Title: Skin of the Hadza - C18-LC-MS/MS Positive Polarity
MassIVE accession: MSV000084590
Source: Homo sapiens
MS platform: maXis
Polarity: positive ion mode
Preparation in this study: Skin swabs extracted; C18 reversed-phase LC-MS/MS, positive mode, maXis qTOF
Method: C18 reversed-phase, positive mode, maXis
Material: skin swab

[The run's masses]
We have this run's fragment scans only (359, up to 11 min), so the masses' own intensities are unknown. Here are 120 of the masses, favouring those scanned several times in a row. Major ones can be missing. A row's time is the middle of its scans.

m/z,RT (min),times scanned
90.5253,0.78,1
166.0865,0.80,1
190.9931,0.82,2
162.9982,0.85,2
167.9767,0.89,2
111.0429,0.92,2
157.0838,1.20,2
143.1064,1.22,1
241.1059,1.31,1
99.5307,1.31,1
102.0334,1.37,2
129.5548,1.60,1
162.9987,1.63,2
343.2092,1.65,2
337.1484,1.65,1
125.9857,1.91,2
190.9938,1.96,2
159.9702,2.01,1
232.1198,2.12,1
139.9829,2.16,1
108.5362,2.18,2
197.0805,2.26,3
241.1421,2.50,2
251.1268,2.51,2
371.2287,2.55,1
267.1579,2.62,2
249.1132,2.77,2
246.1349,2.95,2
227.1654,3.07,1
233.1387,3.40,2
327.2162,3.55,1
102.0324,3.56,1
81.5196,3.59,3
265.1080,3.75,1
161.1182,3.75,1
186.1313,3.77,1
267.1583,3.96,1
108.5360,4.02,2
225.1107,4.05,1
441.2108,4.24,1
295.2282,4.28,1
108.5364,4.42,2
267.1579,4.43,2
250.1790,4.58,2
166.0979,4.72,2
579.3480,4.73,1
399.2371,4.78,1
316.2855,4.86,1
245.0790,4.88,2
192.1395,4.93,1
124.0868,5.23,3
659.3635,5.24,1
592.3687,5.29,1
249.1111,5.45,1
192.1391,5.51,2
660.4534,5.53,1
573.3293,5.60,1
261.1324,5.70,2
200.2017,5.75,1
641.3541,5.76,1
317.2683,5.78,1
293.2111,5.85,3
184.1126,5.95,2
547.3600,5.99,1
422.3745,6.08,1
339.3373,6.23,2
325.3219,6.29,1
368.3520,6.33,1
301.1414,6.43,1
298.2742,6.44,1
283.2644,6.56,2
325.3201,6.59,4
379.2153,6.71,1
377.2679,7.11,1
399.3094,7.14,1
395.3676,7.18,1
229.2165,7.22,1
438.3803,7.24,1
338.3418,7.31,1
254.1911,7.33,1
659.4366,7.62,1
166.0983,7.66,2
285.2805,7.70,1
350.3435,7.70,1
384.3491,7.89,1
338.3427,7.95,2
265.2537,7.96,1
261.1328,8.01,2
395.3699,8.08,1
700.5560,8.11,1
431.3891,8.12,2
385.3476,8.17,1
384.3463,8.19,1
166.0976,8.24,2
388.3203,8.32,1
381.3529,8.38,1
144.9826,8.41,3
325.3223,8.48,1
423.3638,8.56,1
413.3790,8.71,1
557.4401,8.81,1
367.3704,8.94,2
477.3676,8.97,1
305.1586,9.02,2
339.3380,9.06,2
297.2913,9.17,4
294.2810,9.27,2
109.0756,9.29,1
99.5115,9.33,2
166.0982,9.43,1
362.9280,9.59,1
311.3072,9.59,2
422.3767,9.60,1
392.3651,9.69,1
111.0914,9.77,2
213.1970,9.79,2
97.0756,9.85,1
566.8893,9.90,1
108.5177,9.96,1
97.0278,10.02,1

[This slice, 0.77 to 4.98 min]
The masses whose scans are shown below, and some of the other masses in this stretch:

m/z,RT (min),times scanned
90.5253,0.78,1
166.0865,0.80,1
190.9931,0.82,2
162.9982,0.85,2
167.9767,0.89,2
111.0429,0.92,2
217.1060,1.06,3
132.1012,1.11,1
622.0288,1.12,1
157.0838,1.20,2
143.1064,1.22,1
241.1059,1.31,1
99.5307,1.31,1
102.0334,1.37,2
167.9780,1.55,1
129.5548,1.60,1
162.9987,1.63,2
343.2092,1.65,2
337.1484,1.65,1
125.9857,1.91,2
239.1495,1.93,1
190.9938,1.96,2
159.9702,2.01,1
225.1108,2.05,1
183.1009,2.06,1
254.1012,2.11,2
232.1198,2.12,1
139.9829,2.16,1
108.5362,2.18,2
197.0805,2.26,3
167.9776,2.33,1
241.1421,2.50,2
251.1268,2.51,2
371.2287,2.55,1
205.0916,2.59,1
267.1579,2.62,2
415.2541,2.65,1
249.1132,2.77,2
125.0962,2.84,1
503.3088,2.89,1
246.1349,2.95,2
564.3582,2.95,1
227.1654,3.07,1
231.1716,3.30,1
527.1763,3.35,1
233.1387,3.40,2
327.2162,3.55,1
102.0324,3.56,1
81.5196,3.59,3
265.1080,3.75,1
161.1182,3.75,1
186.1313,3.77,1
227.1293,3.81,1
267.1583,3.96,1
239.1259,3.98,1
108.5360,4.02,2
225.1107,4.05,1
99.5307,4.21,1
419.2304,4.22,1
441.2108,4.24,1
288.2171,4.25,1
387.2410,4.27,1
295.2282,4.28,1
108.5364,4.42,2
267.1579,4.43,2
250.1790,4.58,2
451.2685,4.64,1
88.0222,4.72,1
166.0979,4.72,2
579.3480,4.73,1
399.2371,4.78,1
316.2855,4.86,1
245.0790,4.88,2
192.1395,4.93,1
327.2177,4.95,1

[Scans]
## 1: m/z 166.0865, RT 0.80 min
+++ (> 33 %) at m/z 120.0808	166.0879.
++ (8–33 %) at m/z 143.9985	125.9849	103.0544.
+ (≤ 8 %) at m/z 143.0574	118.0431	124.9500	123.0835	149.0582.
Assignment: C9H12NO2+; most likely C9H11NO2 as [M+H]+. No structure assigned. (p = 0.99).
Assigned peaks:
m/z 103.0544 C8H7+ loss of CH5NO2
m/z 120.0808 C8H10N+ loss of CH2O2
m/z 166.0879 C9H12NO2+ (precursor)
Possible structures (probability):
Cinnamic acid, O=C(O)C=Cc1ccccc1 as [M+NH4]+: 9%
Phenylalanine, NC(Cc1ccccc1)C(=O)O as [M+H]+: 5%
not listed: 86%

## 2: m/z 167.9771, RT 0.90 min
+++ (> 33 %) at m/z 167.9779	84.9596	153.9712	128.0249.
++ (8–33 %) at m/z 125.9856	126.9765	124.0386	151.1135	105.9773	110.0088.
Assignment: Unknown.

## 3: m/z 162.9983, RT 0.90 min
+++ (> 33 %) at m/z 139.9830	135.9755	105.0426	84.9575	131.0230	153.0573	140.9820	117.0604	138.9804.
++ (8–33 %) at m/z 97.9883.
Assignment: Likely inorganic or metal-containing ion. A better scan would help confirm this. (p = 0.70)

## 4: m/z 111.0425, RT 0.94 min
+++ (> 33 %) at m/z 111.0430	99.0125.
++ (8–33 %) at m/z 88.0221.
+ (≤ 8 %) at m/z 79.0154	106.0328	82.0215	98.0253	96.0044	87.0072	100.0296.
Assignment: Neutral losses: CH4O to 79.0154.

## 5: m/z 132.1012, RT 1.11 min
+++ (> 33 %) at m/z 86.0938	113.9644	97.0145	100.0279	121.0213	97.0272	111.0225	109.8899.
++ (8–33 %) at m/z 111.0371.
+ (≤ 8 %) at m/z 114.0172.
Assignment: Ion formula probably C6H14NO2+. A better scan would help confirm this. Much of the strong signal is not assigned to this ion.

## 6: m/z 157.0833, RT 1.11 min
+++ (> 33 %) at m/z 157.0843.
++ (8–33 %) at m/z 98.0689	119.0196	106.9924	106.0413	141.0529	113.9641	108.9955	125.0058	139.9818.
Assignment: Ion formula probably C6H14NaO3+. Another ion of the same compound would help confirm this.

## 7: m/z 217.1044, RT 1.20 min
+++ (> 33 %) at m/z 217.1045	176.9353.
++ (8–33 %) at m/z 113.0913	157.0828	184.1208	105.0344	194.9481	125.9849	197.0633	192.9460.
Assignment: Neutral losses: C2H4O2 to 157.0828.

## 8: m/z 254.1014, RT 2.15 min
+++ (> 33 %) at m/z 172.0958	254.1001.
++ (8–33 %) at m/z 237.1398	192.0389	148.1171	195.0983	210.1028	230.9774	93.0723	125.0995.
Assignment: Ion formula probably C10H17NNaO5+. Another ion of the same compound would help confirm this. Much of the strong signal is not assigned to this ion.

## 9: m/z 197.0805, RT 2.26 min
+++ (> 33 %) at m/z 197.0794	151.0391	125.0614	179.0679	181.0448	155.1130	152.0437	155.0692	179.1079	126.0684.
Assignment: Neutral losses: C2H2O to 155.0692, C2H6O to 151.0391. Low-mass fragments fit 125.0614 C7H9O2+.

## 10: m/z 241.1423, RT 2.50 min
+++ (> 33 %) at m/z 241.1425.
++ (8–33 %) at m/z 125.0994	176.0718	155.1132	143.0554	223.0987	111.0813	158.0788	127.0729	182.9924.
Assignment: Ion formula probably C13H21O4+. The call may need more than this one scan. Much of the strong signal is not assigned to this ion.

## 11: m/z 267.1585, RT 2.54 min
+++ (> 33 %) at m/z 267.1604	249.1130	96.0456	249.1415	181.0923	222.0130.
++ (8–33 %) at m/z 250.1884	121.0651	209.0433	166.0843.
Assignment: Ion formula probably C15H23O4+. The call may need more than this one scan. Much of the strong signal is not assigned to this ion.

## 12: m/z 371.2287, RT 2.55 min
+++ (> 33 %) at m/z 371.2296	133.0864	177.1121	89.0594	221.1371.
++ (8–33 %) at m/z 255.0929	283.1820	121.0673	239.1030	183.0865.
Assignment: The ion is C16H35O9+.

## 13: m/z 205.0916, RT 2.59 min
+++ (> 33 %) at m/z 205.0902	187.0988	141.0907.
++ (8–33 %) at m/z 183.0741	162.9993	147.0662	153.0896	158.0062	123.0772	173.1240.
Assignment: Not annotated.

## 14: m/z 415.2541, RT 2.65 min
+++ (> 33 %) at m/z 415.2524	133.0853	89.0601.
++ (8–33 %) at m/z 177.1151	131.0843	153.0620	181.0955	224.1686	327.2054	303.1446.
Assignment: Low-mass fragments fit 89.0601 C4H9O2+.

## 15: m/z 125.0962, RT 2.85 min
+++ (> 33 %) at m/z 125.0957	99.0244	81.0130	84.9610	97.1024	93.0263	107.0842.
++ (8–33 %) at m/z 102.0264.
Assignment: Ion formula probably C8H13O+.

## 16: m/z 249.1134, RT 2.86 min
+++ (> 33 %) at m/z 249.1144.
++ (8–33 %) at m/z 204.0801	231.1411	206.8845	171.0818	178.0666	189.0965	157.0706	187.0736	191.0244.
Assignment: Ion formula probably C14H17O4+.

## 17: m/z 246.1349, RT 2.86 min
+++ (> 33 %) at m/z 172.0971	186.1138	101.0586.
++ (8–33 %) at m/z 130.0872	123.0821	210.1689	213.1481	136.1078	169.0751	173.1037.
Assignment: C11H20NO5+; most likely C11H19NO5 as [M+H]+. No structure assigned. A better scan would help confirm this. (p = 0.76).
Assigned peaks:
m/z 101.0586 C5H9O2+
m/z 123.0821 C8H11O+
m/z 130.0872 C6H12NO2+
m/z 172.0971 C8H14NO3+ loss of C3H6O2
m/z 186.1138 C9H16NO3+ loss of C2H4O2

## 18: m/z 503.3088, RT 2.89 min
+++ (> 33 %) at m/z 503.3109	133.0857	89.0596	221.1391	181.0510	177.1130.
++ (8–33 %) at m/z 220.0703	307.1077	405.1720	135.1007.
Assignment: Likely undecaethylene glycol, OCCOCCOCCOCCOCCOCCOCCOCCOCCOCCOCCO (C22H46O12, [M+H]+). Much of the strong signal is not assigned to this ion.

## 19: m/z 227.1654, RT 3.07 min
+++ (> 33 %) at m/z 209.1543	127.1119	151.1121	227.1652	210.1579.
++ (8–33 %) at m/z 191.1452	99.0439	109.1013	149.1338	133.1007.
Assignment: The ion is C13H23O3+. (p = 1.00).
Assigned peaks:
m/z 99.0439 C5H7O2+
m/z 109.1013 C8H13+
m/z 127.1119 C8H15O+
m/z 133.1007 C10H13+
m/z 149.1338 C11H17+ loss of C2H6O3
m/z 151.1121 C10H15O+ loss of C3H8O2
m/z 191.1452 C13H19O+ loss of 2 H2O
m/z 209.1543 C13H21O2+ loss of H2O
m/z 227.1652 C13H23O3+ (precursor)

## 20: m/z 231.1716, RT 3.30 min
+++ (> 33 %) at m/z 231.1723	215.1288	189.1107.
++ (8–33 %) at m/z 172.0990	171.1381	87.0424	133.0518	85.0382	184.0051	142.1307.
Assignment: Neutral losses: C3H9N to 172.0990.

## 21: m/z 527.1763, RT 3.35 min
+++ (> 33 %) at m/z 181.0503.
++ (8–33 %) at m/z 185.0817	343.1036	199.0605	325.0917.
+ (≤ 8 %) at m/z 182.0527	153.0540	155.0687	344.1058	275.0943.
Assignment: Tentatively COc1cc(C(=O)OCC2OC(Oc3cc(OC)c(OC)c(OC)c3)C(O)C(O)C2O)cc(OC)c1O or a related isomer (C24H30O13, [M+H]+). (p = 0.52). Class: Tannins.
Assigned peaks:
m/z 153.0540 C8H9O3+
m/z 181.0503 C9H9O4+
m/z 185.0817 C9H13O4+
m/z 199.0605 C9H11O5+
m/z 275.0943 C15H15O5+
m/z 325.0917 C15H17O8+
m/z 343.1036 C15H19O9+
Possible structures for C24H30O13 [M+H]+ (probability):
COc1cc(C(=O)OCC2OC(Oc3cc(OC)c(OC)c(OC)c3)C(O)C(O)C2O)cc(OC)c1O: 12%
COc1cc(OC)c(OC2OC(COC(=O)c3cc(OC)c(O)c(OC)c3)C(O)C(O)C2O)c(OC)c1 (in silico): 4%
not listed: 84%

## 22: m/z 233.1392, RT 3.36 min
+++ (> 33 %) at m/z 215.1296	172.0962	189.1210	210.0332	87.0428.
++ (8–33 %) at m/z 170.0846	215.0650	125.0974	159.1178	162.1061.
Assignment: Ion formula probably C11H21O5+. The call may need more than this one scan. Much of the strong signal is not assigned to this ion.

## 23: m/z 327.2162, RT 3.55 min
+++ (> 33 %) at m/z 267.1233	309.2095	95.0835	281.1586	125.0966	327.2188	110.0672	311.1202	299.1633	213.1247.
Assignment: Ion formula probably C18H31O5+. The call may need more than this one scan. Much of the strong signal is not assigned to this ion.

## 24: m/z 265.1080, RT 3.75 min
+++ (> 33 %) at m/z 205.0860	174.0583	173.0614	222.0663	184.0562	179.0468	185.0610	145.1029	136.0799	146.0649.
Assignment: Ion formula probably C14H17O5+. Much of the strong signal is not assigned to this ion.

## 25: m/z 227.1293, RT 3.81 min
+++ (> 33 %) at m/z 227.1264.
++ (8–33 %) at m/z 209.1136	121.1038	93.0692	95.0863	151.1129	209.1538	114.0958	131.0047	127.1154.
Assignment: Ion formula probably C12H19O4+. The call may need more than this one scan. Much of the strong signal is not assigned to this ion.

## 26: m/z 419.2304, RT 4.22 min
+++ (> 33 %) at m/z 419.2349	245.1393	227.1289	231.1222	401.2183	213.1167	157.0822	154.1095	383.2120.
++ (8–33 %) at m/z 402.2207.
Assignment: Neutral losses: H2O to 401.2183.

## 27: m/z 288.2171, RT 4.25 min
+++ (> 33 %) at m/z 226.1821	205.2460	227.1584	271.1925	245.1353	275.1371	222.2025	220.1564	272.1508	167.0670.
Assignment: Ion formula probably C15H30NO4+. Much of the strong signal is not assigned to this ion.

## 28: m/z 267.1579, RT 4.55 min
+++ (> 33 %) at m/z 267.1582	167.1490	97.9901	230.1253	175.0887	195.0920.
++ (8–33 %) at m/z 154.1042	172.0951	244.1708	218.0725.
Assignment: No confident match or formula.

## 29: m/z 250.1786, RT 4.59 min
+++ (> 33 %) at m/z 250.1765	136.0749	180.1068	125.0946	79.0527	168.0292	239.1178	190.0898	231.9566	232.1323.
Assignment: Ion formula probably C13H25NNaO2+. Another ion of the same compound would help confirm this. Much of the strong signal is not assigned to this ion.

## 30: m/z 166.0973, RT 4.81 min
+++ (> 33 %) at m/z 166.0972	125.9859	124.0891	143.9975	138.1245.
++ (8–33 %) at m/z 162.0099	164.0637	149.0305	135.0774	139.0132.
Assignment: Ion formula probably C8H12N3O+. A better scan would help confirm this. Much of the strong signal is not assigned to this ion.

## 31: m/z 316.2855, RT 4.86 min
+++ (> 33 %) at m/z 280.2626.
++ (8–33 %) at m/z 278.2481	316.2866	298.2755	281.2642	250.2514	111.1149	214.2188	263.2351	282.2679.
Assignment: The ion is C18H38NO3+. (p = 0.97).
Assigned peaks:
m/z 214.2188 C13H28NO+
m/z 280.2626 C18H34NO+ loss of 2 H2O
m/z 298.2755 C18H36NO2+ loss of H2O
m/z 316.2866 C18H38NO3+ (precursor)
Possible structures (probability):
FA 18:1+1O, CCCCCCCCC1OC1CCCCCCCC(=O)O as [M+NH4]+: 14%
Prosopine, CC(O)CCCCCCCCCCC1CCC(O)C(CO)N1 as [M+H]+: 4%
not listed: 82%

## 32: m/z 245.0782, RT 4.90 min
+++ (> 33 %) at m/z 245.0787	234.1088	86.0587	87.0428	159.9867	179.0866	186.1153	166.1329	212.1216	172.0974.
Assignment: Ion formula probably C12H14NaO4+. Another ion of the same compound would help confirm this. Much of the strong signal is not assigned to this ion.

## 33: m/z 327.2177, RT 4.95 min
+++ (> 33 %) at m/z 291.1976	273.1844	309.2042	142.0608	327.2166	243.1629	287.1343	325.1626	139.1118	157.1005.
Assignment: Ion formula probably C18H31O5+. Much of the strong signal is not assigned to this ion.

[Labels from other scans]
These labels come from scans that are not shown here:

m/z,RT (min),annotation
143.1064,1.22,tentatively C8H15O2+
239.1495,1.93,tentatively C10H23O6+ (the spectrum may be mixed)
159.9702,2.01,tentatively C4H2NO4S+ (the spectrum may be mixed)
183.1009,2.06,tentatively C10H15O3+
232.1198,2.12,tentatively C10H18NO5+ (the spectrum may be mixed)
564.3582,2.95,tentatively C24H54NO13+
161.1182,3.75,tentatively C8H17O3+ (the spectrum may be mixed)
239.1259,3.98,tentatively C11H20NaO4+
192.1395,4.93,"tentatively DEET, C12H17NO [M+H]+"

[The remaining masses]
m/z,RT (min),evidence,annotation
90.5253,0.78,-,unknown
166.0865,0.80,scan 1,probably C9H11NO2 [M+H]+
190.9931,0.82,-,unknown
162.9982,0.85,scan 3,probably an inorganic or metal-containing ion
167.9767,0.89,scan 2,unknown
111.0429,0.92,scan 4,unknown
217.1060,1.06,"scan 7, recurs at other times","unknown (perhaps background, or a peak's tail)"
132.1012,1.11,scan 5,tentatively C6H14NO2+ (the spectrum may be mixed)
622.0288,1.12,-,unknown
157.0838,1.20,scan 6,tentatively C6H14NaO3+
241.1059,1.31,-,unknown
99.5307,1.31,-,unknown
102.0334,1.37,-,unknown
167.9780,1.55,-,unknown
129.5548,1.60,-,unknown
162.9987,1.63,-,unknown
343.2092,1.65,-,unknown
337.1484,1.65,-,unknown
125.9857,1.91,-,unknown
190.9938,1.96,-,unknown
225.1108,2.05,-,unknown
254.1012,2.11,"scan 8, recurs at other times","tentatively C10H17NNaO5+ (the spectrum may be mixed) (perhaps background, or a peak's tail)"
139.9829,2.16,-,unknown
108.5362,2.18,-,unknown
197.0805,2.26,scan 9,unknown
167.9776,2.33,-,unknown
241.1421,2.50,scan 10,tentatively C13H21O4+ (the spectrum may be mixed)
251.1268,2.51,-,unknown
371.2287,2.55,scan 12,probably C16H35O9+
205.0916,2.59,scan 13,unknown
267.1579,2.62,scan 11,tentatively C15H23O4+ (the spectrum may be mixed)
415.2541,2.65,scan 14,unknown
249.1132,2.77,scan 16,tentatively C14H17O4+
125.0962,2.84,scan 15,tentatively C8H13O+
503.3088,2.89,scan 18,"likely undecaethylene glycol, C22H46O12 [M+H]+ (the spectrum may be mixed), usually a lab contaminant"
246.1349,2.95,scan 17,probably C11H19NO5 [M+H]+
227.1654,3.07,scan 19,C13H23O3+
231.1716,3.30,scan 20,unknown
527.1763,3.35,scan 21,"tentatively COc1cc(C(=O)OCC2OC(Oc3cc(OC)c(OC)c(OC)c3)C(O)C(O)C2O)cc(OC)c1O or an isomer, C24H30O13 [M+H]+"
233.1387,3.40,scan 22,tentatively C11H21O5+ (the spectrum may be mixed)
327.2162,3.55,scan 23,tentatively C18H31O5+ (the spectrum may be mixed)
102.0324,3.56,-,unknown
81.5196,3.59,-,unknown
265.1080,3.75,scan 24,tentatively C14H17O5+ (the spectrum may be mixed)
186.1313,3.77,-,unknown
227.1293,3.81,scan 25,tentatively C12H19O4+ (the spectrum may be mixed)
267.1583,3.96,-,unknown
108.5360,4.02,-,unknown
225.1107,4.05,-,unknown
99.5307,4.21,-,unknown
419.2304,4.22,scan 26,unknown
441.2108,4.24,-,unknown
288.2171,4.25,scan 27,tentatively C15H30NO4+ (the spectrum may be mixed)
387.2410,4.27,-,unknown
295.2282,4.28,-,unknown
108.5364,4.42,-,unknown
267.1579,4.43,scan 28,unknown
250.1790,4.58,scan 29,tentatively C13H25NNaO2+ (the spectrum may be mixed)
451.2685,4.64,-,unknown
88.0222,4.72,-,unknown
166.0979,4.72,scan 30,tentatively C8H12N3O+ (the spectrum may be mixed)
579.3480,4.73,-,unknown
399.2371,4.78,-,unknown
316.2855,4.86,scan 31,C18H38NO3+
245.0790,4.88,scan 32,tentatively C12H14NaO4+ (the spectrum may be mixed)
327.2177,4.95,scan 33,tentatively C18H31O5+ (the spectrum may be mixed)